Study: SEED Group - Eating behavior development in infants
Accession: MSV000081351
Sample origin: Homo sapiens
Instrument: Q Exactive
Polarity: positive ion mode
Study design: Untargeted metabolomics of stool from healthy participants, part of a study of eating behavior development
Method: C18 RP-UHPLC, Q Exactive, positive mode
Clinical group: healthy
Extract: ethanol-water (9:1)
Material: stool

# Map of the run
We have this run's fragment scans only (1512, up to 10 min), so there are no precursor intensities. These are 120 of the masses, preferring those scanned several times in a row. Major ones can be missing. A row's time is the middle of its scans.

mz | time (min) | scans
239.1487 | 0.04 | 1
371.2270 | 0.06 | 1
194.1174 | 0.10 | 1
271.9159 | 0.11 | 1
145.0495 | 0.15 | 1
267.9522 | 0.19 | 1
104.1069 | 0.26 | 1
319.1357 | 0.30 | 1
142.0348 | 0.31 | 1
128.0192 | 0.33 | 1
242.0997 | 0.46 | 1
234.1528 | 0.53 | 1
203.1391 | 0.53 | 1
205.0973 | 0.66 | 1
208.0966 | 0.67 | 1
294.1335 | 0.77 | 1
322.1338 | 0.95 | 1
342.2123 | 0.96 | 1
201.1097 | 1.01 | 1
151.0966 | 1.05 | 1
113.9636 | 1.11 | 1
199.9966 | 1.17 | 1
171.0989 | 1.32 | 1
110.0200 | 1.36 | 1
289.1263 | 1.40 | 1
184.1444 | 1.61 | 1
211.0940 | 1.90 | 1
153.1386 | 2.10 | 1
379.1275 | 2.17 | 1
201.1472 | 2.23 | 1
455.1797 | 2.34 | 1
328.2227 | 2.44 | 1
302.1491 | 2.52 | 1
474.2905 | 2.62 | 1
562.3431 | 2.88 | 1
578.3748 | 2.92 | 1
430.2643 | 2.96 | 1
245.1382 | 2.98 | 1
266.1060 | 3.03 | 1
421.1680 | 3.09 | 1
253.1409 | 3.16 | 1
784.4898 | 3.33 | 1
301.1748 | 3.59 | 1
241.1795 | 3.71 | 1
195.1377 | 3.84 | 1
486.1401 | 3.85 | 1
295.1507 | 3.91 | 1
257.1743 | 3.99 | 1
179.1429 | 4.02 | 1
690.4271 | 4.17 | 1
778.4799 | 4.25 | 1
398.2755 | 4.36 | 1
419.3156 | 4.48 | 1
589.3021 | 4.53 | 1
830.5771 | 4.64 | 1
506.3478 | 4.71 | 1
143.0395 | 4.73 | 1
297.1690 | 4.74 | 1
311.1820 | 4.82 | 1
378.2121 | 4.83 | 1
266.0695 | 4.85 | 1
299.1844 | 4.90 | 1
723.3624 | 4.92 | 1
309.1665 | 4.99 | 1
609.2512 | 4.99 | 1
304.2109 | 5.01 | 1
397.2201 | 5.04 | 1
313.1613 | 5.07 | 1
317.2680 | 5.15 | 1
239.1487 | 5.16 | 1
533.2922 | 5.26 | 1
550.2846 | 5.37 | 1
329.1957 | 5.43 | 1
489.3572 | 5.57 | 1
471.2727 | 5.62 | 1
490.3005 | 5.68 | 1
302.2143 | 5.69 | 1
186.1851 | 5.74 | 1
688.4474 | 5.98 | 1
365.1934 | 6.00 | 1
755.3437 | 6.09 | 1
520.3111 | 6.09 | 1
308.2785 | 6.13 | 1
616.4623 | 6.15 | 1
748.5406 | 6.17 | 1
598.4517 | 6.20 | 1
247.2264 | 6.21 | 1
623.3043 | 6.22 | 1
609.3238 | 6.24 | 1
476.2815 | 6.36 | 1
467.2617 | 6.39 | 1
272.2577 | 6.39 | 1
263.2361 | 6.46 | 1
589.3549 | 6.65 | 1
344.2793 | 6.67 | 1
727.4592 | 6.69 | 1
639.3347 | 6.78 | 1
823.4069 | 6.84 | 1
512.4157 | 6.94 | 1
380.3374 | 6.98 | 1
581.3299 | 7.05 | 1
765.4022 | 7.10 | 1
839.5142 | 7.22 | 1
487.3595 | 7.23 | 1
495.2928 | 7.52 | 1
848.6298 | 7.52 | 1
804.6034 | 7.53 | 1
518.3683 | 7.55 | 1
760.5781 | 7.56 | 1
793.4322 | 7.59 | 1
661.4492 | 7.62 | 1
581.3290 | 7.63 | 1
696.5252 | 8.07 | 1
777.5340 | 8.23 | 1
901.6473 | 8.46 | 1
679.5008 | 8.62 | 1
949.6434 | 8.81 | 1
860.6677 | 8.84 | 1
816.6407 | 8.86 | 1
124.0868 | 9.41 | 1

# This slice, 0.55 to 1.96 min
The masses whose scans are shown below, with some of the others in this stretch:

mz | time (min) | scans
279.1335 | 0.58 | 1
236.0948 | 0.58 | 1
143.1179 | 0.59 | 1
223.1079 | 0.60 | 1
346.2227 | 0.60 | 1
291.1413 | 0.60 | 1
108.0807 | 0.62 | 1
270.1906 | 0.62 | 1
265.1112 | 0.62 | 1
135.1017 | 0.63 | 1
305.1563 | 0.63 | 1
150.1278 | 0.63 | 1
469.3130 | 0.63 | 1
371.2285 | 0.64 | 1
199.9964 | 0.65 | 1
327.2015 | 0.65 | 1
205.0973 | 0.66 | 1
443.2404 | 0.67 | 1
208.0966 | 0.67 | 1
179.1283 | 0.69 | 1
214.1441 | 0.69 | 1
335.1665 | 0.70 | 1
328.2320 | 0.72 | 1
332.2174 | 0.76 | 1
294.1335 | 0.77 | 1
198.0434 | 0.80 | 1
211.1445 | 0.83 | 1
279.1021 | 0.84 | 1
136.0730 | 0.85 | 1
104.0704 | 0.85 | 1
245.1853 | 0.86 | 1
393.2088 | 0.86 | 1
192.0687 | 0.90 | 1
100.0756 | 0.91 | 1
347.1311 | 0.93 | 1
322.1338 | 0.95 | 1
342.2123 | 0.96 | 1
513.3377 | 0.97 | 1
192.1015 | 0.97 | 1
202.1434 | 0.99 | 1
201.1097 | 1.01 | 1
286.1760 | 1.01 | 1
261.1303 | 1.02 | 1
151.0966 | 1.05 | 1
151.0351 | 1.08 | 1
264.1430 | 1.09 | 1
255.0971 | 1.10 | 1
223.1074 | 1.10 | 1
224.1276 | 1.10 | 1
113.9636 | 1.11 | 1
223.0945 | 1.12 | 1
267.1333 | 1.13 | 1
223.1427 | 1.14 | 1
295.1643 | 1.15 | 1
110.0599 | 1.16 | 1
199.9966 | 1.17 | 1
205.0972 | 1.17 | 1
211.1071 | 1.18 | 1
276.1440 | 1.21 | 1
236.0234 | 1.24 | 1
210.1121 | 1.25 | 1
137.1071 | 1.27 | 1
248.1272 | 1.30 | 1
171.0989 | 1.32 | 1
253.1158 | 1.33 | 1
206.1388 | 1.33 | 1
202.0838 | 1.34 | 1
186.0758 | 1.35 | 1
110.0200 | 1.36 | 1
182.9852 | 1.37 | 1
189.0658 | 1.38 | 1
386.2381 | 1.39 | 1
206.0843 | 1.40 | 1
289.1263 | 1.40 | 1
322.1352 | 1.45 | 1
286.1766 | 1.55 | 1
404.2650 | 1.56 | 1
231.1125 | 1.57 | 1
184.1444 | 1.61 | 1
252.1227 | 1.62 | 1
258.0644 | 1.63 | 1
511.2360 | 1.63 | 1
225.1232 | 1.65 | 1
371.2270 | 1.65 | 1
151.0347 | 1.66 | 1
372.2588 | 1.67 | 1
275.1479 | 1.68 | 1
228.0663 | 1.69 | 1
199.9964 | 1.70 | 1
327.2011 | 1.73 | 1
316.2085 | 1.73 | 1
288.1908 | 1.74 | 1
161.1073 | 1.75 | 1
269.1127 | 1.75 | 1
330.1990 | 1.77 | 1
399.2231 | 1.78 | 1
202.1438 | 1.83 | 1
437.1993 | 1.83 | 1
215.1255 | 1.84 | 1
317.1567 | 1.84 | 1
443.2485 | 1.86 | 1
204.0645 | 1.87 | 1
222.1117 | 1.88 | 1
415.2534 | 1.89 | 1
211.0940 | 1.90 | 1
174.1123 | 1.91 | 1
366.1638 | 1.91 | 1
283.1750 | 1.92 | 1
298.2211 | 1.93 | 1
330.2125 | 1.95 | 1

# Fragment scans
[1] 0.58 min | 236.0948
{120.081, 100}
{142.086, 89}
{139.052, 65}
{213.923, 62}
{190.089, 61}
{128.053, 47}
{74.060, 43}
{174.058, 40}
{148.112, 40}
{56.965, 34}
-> Tentative composition C9H18NO4S+.
Assigned peaks:
74.060 C3H8NO+
120.081 C8H10N+
128.053 C6H10NS+
142.086 C7H12NO2+
174.058 C7H12NO2S+
190.089 C8H16NO2S+

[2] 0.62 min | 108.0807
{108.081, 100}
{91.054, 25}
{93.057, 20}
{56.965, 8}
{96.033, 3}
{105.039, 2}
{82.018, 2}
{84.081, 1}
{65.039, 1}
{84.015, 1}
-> C7H10N+; most likely C7H9N as [M+H]+. No structure assigned. Likely class: Benzene and substituted derivatives.
Assigned peaks:
65.039 C5H5+
91.054 C7H7+
93.057 C6H7N+•
108.081 C7H10N+ precursor
Structure candidates for C7H9N [M+H]+, most likely first:
4-Methylaniline, Cc1ccc(N)cc1: 19%
o-Toluidine, Cc1ccccc1N: 15%
none of these: 66%

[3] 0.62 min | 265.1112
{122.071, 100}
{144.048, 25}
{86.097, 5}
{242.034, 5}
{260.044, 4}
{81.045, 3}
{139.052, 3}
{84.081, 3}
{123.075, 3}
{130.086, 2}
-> Ion formula C12H17N4OS+; adduct and structure open. Likely class: Diazines.
Assigned peaks:
86.097 C5H12N+
122.071 C6H8N3+
144.048 C6H10NOS+

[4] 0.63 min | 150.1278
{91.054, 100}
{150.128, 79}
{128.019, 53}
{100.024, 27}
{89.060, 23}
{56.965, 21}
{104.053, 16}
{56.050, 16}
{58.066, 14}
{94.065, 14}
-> Ion formula C10H16N+; adduct and structure open.

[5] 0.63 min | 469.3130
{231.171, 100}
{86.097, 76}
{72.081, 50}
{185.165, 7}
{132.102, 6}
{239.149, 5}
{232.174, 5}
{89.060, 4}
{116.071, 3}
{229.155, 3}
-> Low-mass fragments fit 132.102 C6H14NO2+, 86.097 C5H12N+, 72.081 C4H10N+. Possible markers: 86.097 (leucine or isoleucine immonium).

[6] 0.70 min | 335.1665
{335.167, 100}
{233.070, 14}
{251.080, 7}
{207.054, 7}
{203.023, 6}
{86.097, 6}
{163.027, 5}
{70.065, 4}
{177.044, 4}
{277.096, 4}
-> Reads as calcium adduct ion (CaC13H31N2O3S+).

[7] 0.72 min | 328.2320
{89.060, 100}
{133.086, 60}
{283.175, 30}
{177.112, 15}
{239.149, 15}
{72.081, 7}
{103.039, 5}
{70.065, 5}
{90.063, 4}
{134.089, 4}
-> C14H34NO7+; most likely C14H30O7 as [M+NH4]+. No structure assigned. Likely class: Organooxygen compounds.
Assigned peaks:
89.060 C4H9O2+
103.039 C4H7O3+
177.112 C8H17O4+
239.149 C10H23O6+
283.175 C12H27O7+
Structure candidates for C14H30O7 [M+NH4]+, most likely first:
CCOCCOCCOCCOCCOCCOCCO: 54%
none of these: 46%

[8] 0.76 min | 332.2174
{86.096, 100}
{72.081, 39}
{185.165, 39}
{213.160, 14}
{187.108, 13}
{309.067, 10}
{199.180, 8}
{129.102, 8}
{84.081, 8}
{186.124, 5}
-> C15H30N3O5+; most likely C15H29N3O5 as [M+H]+. No structure assigned.
Assigned peaks:
72.081 C4H10N+
84.081 C5H10N+
86.096 C5H12N+
129.102 C6H13N2O+
185.165 C10H21N2O+
186.124 C8H16N3O2+
187.108 C8H15N2O3+
199.180 C11H23N2O+
213.160 C11H21N2O2+
Structure candidates for C15H29N3O5 [M+H]+, most likely first:
Leu-Val-Thr, CC(C)CC(N)C(=O)NC(C(=O)NC(C(=O)O)C(C)O)C(C)C: 9%
Ile-Val-Thr, CCC(C)C(N)C(=O)NC(C(=O)NC(C(=O)O)C(C)O)C(C)C: 3%
none of these: 88%

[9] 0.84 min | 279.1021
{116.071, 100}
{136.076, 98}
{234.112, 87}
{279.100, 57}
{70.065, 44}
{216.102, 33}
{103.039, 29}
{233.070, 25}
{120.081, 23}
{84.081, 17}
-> Tentatively gamma-Glutamylmethionine, CSCCC(NC(=O)CCC(N)C(=O)O)C(=O)O or a related isomer (C10H18N2O5S, [M+H]+). This spectrum alone may not be enough to confirm it.
Assigned peaks:
70.065 C4H8N+
84.081 C5H10N+
103.039 C4H7O3+
116.071 C5H10NO2+
120.081 C8H10N+
136.076 C8H10NO+
279.100 C10H19N2O5S+ precursor
Structure candidates for C10H18N2O5S [M+H]+, most likely first:
gamma-Glutamylmethionine, CSCCC(NC(=O)CCC(N)C(=O)O)C(=O)O: 37%
none of these: 63%

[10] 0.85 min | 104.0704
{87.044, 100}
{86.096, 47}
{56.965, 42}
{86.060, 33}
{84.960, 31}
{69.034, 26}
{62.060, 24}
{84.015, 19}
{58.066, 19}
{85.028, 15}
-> Ion formula C4H10NO2+; adduct and structure open. May be an in-source fragment.
Assigned peaks:
58.066 C3H8N+
62.060 C2H8NO+
69.034 C4H5O+
86.060 C4H8NO+
87.044 C4H7O2+

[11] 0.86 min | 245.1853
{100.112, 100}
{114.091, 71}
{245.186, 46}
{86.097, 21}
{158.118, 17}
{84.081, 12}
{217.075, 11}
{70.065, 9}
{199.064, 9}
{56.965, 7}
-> C12H25N2O3+; most likely C12H24N2O3 as [M+H]+. No structure assigned. Likely class: Carboxylic acids and derivatives.
Assigned peaks:
70.065 C4H8N+
84.081 C5H10N+
86.097 C5H12N+
100.112 C6H14N+
114.091 C6H12NO+
158.118 C8H16NO2+
245.186 C12H25N2O3+ precursor

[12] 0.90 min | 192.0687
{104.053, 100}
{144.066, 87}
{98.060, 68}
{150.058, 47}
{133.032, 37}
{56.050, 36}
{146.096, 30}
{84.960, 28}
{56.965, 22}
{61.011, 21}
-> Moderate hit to N-acetyl-dl-methionine, O=C(O)C(CCSC)N=C(C)O; C7H13NO3S as [M+H]+. The formula is firmer than the structure. Alternative with the same formula: CCCC(=O)NC(CS)C(=O)O. Class: Carboxylic acids and derivatives.
Assigned peaks:
56.050 C3H6N+
61.011 C2H5S+
98.060 C5H8NO+
104.053 C4H10NS+
133.032 C5H9O2S+
144.066 C6H10NO3+
150.058 C5H12NO2S+

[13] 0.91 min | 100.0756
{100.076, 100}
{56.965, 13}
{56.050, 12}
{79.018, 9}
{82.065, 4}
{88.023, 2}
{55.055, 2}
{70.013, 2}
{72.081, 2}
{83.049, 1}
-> Tentative composition C5H10NO+. May be an in-source fragment.

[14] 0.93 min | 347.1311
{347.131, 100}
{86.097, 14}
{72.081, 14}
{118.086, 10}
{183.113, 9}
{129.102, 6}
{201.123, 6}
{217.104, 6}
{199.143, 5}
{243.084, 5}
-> Low-mass fragments fit 129.102 C6H13N2O+, 118.086 C5H12NO2+, 86.097 C5H12N+, 72.081 C4H10N+. Possible markers: 86.097 (leucine or isoleucine immonium). Formula candidates: C11H19N6O7+ 0.10.

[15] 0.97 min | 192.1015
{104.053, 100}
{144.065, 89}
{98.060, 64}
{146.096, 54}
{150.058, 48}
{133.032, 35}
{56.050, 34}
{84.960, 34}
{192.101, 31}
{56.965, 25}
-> Tentative composition C11H14NO2+. Some main peaks are unassigned, so the spectrum may be mixed.

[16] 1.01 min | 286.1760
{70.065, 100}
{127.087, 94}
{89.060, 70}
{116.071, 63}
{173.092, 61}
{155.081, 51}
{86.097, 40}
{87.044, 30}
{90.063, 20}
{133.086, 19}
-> C13H24N3O4+; most likely C13H23N3O4 as [M+H]+. No structure assigned.
Assigned peaks:
70.065 C4H8N+
86.097 C5H12N+
87.044 C4H7O2+
89.060 C4H9O2+
116.071 C5H10NO2+
127.087 C6H11N2O+
155.081 C7H11N2O2+
173.092 C7H13N2O3+
Structure candidates for C13H23N3O4 [M+H]+, most likely first:
Gly-Pro-Ile, CCC(C)C(NC(=O)C1CCCN1C(=O)CN)C(=O)O: 7%
Gly-Ile-Pro, CCC(C)C(NC(=O)CN)C(=O)N1CCCC1C(=O)O: 3%
none of these: 90%

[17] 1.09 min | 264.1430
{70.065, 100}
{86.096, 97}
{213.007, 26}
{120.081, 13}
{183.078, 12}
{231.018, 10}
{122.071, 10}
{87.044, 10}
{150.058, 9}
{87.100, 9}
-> Low-mass fragments fit 122.071 C6H8N3+, 120.081 C8H10N+, 87.044 C4H7O2+, 86.096 C5H12N+, 70.065 C4H8N+. Possible markers: 86.096 (leucine or isoleucine immonium), 70.065 (proline immonium).

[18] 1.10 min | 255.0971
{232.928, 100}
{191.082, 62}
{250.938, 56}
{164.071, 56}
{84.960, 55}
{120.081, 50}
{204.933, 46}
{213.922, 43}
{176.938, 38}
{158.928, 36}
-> Tentative composition C11H15N2O5+. This spectrum alone may not be enough to confirm it. Some main peaks are unassigned, so the spectrum may be mixed.

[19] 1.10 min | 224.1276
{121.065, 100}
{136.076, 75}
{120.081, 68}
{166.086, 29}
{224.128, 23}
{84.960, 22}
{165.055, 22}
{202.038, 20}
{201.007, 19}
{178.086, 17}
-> Tentative composition C12H18NO3+.
Assigned peaks:
120.081 C8H10N+
121.065 C8H9O+
136.076 C8H10NO+
165.055 C9H9O3+
166.086 C9H12NO2+
178.086 C10H12NO2+
224.128 C12H18NO3+ precursor

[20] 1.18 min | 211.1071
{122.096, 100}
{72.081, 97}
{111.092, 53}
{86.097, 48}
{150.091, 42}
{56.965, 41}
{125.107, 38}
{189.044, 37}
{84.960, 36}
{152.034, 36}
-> C10H15N2O3+; most likely C10H14N2O3 as [M+H]+. No structure assigned.
Assigned peaks:
72.081 C4H10N+
86.097 C5H12N+
111.092 C6H11N2+
122.096 C8H12N+
125.107 C7H13N2+
150.091 C9H12NO+
152.034 C7H6NO3+

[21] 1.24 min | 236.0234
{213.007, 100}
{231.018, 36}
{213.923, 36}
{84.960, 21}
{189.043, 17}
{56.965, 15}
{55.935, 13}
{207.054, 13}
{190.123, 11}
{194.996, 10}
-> Unknown.

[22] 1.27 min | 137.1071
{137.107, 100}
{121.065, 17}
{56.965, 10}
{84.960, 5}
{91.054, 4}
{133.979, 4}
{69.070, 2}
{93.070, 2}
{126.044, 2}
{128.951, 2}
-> Tentative composition C8H13N2+. This ion alone may not settle the call.

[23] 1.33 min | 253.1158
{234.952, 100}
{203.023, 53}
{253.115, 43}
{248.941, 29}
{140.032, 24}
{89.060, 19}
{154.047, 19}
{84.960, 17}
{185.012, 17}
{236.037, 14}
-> Low-mass fragments fit 89.060 C4H9O2+. Possible markers: 89.060 (polyethylene glycol unit).

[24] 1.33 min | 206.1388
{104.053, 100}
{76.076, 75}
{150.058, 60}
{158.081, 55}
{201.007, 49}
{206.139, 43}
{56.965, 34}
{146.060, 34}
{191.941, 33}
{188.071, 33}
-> C9H20NO4+; most likely C9H19NO4 as [M+H]+. No structure assigned. Some main peaks are unassigned, so the spectrum may be mixed.

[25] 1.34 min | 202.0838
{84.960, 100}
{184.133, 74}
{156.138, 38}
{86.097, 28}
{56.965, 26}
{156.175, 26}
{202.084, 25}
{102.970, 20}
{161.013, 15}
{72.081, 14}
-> Ion formula C10H13NNaO2+; adduct and structure open. This ion alone may not settle the call. Some main peaks are unassigned, so the spectrum may be mixed.

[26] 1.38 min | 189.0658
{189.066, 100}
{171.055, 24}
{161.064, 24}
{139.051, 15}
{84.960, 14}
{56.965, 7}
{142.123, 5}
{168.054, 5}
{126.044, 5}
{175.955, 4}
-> Tentative composition C10H9N2O2+.

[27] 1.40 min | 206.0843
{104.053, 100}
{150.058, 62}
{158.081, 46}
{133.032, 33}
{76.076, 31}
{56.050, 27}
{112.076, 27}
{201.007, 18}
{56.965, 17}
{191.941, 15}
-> C8H16NO3S+; most likely C8H15NO3S as [M+H]+. No structure assigned. Likely class: Carboxylic acids and derivatives.
Assigned peaks:
56.050 C3H6N+
76.076 C3H10NO+
104.053 C4H10NS+
112.076 C6H10NO+
133.032 C5H9O2S+
150.058 C5H12NO2S+
158.081 C7H12NO3+
Structure candidates for C8H15NO3S [M+H]+, most likely first:
N-propanoyl-methionine, CCC(=O)NC(CCSC)C(=O)O: 17%
none of these: 83%

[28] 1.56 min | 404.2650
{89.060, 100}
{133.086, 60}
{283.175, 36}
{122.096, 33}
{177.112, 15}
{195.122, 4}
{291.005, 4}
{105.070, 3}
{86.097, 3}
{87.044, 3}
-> Low-mass fragments fit 122.096 C8H12N+, 89.060 C4H9O2+. Possible markers: 89.060 (polyethylene glycol unit). Formula candidates: C20H38NO7+ 0.44.

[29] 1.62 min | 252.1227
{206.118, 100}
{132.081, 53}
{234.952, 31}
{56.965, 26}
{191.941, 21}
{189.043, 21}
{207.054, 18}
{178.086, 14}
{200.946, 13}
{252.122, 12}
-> C13H18NO4+; most likely C13H17NO4 as [M+H]+. No structure assigned. Likely class: Carboxylic acids and derivatives.
Assigned peaks:
132.081 C9H10N+
178.086 C10H12NO2+
206.118 C12H16NO2+
252.122 C13H18NO4+ precursor

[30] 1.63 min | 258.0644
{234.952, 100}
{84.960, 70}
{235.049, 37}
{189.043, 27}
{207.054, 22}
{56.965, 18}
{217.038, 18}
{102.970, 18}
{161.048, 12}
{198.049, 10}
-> Reads as calcium adduct ion (CaC9H16NO5+).

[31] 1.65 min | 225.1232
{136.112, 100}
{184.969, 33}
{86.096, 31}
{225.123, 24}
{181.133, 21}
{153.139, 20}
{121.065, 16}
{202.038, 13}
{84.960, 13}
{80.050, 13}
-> C11H17N2O3+; most likely C11H16N2O3 as [M+H]+. No structure assigned.
Assigned peaks:
80.050 C5H6N+
86.096 C5H12N+
121.065 C8H9O+
136.112 C9H14N+
153.139 C9H17N2+
181.133 C10H17N2O+
225.123 C11H17N2O3+ precursor
Structure candidates for C11H16N2O3 [M+H]+, most likely first:
NCCCCCn1c(C=O)ccc1C(=O)O (in silico): 12%
none of these: 88%

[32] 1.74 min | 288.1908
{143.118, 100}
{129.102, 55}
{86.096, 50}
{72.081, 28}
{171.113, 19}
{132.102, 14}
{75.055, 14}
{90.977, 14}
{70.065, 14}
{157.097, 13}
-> C13H26N3O4+; most likely C13H25N3O4 as [M+H]+. No structure assigned.
Assigned peaks:
70.065 C4H8N+
72.081 C4H10N+
75.055 C2H7N2O+
86.096 C5H12N+
129.102 C6H13N2O+
132.102 C6H14NO2+
143.118 C7H15N2O+
157.097 C7H13N2O2+
171.113 C8H15N2O2+
Structure candidates for C13H25N3O4 [M+H]+, most likely first:
Gly-Ile-Val, CCC(C)C(NC(=O)CN)C(=O)NC(C(=O)O)C(C)C: 7%
Gly-Val-Ile, CCC(C)C(NC(=O)C(NC(=O)CN)C(C)C)C(=O)O: 6%
none of these: 87%

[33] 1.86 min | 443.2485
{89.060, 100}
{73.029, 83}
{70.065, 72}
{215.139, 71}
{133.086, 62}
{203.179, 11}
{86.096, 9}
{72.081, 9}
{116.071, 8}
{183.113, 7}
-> C20H35N4O7+; most likely C20H34N4O7 as [M+H]+. No structure assigned. A better scan would help confirm this.
Assigned peaks:
70.065 C4H8N+
72.081 C4H10N+
73.029 C3H5O2+
86.096 C5H12N+
89.060 C4H9O2+
116.071 C5H10NO2+
183.113 C9H15N2O2+
203.179 C15H23+
215.139 C10H19N2O3+

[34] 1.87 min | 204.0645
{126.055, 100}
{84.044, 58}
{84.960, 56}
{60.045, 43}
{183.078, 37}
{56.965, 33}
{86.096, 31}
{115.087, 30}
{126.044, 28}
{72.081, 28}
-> Tentative composition C11H10NO3+. This spectrum alone may not be enough to confirm it.

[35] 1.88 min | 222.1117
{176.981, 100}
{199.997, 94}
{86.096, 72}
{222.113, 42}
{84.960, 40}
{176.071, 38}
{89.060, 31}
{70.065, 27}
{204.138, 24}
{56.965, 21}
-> Tentative composition C12H16NO3+. A better scan would help confirm this.
Assigned peaks:
70.065 C4H8N+
86.096 C5H12N+
176.071 C10H10NO2+
222.113 C12H16NO3+ precursor

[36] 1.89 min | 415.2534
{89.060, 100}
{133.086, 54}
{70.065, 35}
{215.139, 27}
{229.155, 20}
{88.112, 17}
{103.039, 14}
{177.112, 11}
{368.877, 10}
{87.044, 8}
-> Low-mass fragments fit 103.039 C4H7O3+, 89.060 C4H9O2+, 88.112 C5H14N+, 87.044 C4H7O2+, 70.065 C4H8N+. Possible markers: 89.060 (polyethylene glycol unit), 70.065 (proline immonium).

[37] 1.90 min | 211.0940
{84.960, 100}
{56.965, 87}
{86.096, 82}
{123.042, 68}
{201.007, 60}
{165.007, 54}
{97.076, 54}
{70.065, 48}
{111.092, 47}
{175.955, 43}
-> Low-mass fragments fit 70.065 C4H8N+. Possible markers: 70.065 (proline immonium).

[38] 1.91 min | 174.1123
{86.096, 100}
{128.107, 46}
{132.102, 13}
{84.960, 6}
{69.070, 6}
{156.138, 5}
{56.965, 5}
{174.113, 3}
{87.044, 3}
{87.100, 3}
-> Tentatively N-acetyl-l-leucine, CC(=O)NC(CC(C)C)C(=O)O or a related isomer (C8H15NO3, [M+H]+). Likely class: Carboxylic acids and derivatives.
Assigned peaks:
69.070 C5H9+
86.096 C5H12N+
128.107 C7H14NO+
132.102 C6H14NO2+
174.113 C8H16NO3+ precursor

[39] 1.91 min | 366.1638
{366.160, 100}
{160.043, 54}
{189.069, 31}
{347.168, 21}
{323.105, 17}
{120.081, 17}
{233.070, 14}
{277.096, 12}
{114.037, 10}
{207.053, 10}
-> Low-mass fragments fit 120.081 C8H10N+. Possible markers: 120.081 (phenylalanine immonium).

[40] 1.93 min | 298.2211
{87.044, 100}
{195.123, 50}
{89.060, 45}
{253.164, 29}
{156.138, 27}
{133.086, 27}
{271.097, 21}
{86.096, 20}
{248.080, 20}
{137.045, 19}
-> Neutral losses: C2H7N to 253.164. Low-mass fragments fit 156.138 C9H18NO+, 89.060 C4H9O2+, 87.044 C4H7O2+, 86.096 C5H12N+. Possible markers: 89.060 (polyethylene glycol unit), 86.096 (leucine or isoleucine immonium).

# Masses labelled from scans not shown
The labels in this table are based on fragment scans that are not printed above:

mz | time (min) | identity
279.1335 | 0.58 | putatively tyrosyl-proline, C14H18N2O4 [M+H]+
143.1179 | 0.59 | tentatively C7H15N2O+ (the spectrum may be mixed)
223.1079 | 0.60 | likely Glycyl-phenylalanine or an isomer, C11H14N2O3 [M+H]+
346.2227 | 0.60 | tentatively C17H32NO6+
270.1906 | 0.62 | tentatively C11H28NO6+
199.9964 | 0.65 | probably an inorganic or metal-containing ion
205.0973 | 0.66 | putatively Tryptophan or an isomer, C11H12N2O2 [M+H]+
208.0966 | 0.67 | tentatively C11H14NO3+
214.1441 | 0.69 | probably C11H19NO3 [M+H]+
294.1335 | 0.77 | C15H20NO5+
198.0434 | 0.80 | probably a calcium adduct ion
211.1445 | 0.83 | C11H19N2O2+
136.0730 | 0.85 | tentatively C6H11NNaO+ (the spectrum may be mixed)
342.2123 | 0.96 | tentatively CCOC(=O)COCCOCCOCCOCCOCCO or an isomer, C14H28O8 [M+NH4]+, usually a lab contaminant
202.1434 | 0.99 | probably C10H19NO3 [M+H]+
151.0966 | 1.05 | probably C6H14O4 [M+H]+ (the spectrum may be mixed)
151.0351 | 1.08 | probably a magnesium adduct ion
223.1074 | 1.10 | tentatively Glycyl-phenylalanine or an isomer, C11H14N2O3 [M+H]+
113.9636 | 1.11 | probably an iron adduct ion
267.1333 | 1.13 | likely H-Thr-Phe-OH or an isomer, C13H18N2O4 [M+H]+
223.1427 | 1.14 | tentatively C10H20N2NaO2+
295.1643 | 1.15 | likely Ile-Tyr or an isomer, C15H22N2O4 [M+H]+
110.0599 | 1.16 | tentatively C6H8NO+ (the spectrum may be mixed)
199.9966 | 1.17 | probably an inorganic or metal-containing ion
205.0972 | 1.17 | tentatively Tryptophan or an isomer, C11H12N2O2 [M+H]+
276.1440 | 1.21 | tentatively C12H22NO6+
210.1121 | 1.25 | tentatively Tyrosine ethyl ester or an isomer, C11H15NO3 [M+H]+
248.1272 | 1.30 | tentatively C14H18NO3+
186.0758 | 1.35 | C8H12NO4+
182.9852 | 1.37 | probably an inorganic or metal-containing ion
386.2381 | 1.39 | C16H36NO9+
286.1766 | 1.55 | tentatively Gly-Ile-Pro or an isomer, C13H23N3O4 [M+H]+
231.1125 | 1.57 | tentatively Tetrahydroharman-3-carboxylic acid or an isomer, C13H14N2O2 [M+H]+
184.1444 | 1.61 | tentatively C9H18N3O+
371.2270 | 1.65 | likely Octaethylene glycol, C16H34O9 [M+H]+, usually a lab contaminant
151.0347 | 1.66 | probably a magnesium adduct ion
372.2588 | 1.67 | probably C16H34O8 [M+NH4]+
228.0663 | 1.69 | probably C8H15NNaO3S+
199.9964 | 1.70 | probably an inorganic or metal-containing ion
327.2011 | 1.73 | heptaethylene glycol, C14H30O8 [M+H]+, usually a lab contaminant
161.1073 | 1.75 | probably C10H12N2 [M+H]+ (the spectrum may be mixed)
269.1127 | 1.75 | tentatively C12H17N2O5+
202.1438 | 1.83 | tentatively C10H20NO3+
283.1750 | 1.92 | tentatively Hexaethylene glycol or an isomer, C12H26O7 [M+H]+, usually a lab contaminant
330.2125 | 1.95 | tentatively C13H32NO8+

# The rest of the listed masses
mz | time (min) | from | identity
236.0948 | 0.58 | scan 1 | tentatively C9H18NO4S+
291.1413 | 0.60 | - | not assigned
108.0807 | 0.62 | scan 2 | probably C7H9N [M+H]+
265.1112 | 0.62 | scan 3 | C12H17N4OS+
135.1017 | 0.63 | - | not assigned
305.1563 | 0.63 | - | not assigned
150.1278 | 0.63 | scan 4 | probably C10H16N+
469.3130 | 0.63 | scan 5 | not assigned
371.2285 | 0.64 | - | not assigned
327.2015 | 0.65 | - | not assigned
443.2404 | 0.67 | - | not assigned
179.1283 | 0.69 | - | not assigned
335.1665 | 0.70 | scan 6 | probably a calcium adduct ion
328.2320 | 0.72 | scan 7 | probably C14H30O7 [M+NH4]+
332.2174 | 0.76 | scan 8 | probably C15H29N3O5 [M+H]+
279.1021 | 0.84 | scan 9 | tentatively gamma-Glutamylmethionine or an isomer, C10H18N2O5S [M+H]+
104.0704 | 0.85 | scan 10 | probably C4H10NO2+
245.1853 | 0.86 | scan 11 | probably C12H24N2O3 [M+H]+
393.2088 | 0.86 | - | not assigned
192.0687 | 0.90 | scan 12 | tentatively N-acetyl-dl-methionine or an isomer, C7H13NO3S [M+H]+
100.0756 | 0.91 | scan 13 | tentatively C5H10NO+
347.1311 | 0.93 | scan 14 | not assigned
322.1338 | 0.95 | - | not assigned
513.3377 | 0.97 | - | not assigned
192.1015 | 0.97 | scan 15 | tentatively C11H14NO2+ (the spectrum may be mixed)
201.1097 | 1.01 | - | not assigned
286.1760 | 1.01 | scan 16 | probably C13H23N3O4 [M+H]+
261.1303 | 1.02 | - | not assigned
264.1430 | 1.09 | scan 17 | not assigned
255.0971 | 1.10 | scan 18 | tentatively C11H15N2O5+ (the spectrum may be mixed)
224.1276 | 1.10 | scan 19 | tentatively C12H18NO3+
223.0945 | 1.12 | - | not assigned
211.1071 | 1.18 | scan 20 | probably C10H14N2O3 [M+H]+
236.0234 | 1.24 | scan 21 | not assigned
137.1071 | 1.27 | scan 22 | tentatively C8H13N2+
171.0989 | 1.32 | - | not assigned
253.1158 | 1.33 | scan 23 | not assigned
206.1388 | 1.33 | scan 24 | probably C9H19NO4 [M+H]+ (the spectrum may be mixed)
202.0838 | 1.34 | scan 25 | probably C10H13NNaO2+ (the spectrum may be mixed)
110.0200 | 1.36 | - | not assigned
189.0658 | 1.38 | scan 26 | tentatively C10H9N2O2+
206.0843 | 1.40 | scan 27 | probably C8H15NO3S [M+H]+
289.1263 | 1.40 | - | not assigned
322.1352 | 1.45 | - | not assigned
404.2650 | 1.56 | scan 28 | not assigned
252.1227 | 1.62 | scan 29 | probably C13H17NO4 [M+H]+
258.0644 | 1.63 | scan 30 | probably a calcium adduct ion
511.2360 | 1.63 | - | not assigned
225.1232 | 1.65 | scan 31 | probably C11H16N2O3 [M+H]+
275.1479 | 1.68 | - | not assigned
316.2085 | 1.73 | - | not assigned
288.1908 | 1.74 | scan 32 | probably C13H25N3O4 [M+H]+
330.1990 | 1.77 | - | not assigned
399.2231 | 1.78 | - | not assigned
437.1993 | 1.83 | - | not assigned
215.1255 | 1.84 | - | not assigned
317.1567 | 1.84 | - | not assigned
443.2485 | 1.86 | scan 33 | probably C20H34N4O7 [M+H]+
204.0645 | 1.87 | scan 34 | tentatively C11H10NO3+
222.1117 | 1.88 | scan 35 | tentatively C12H16NO3+
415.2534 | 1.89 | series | likely a PEG-type polymer or detergent, in a series with steps of C2H4O
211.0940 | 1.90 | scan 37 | not assigned
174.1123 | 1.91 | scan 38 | tentatively N-acetyl-l-leucine or an isomer, C8H15NO3 [M+H]+
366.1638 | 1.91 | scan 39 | not assigned
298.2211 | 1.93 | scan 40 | not assigned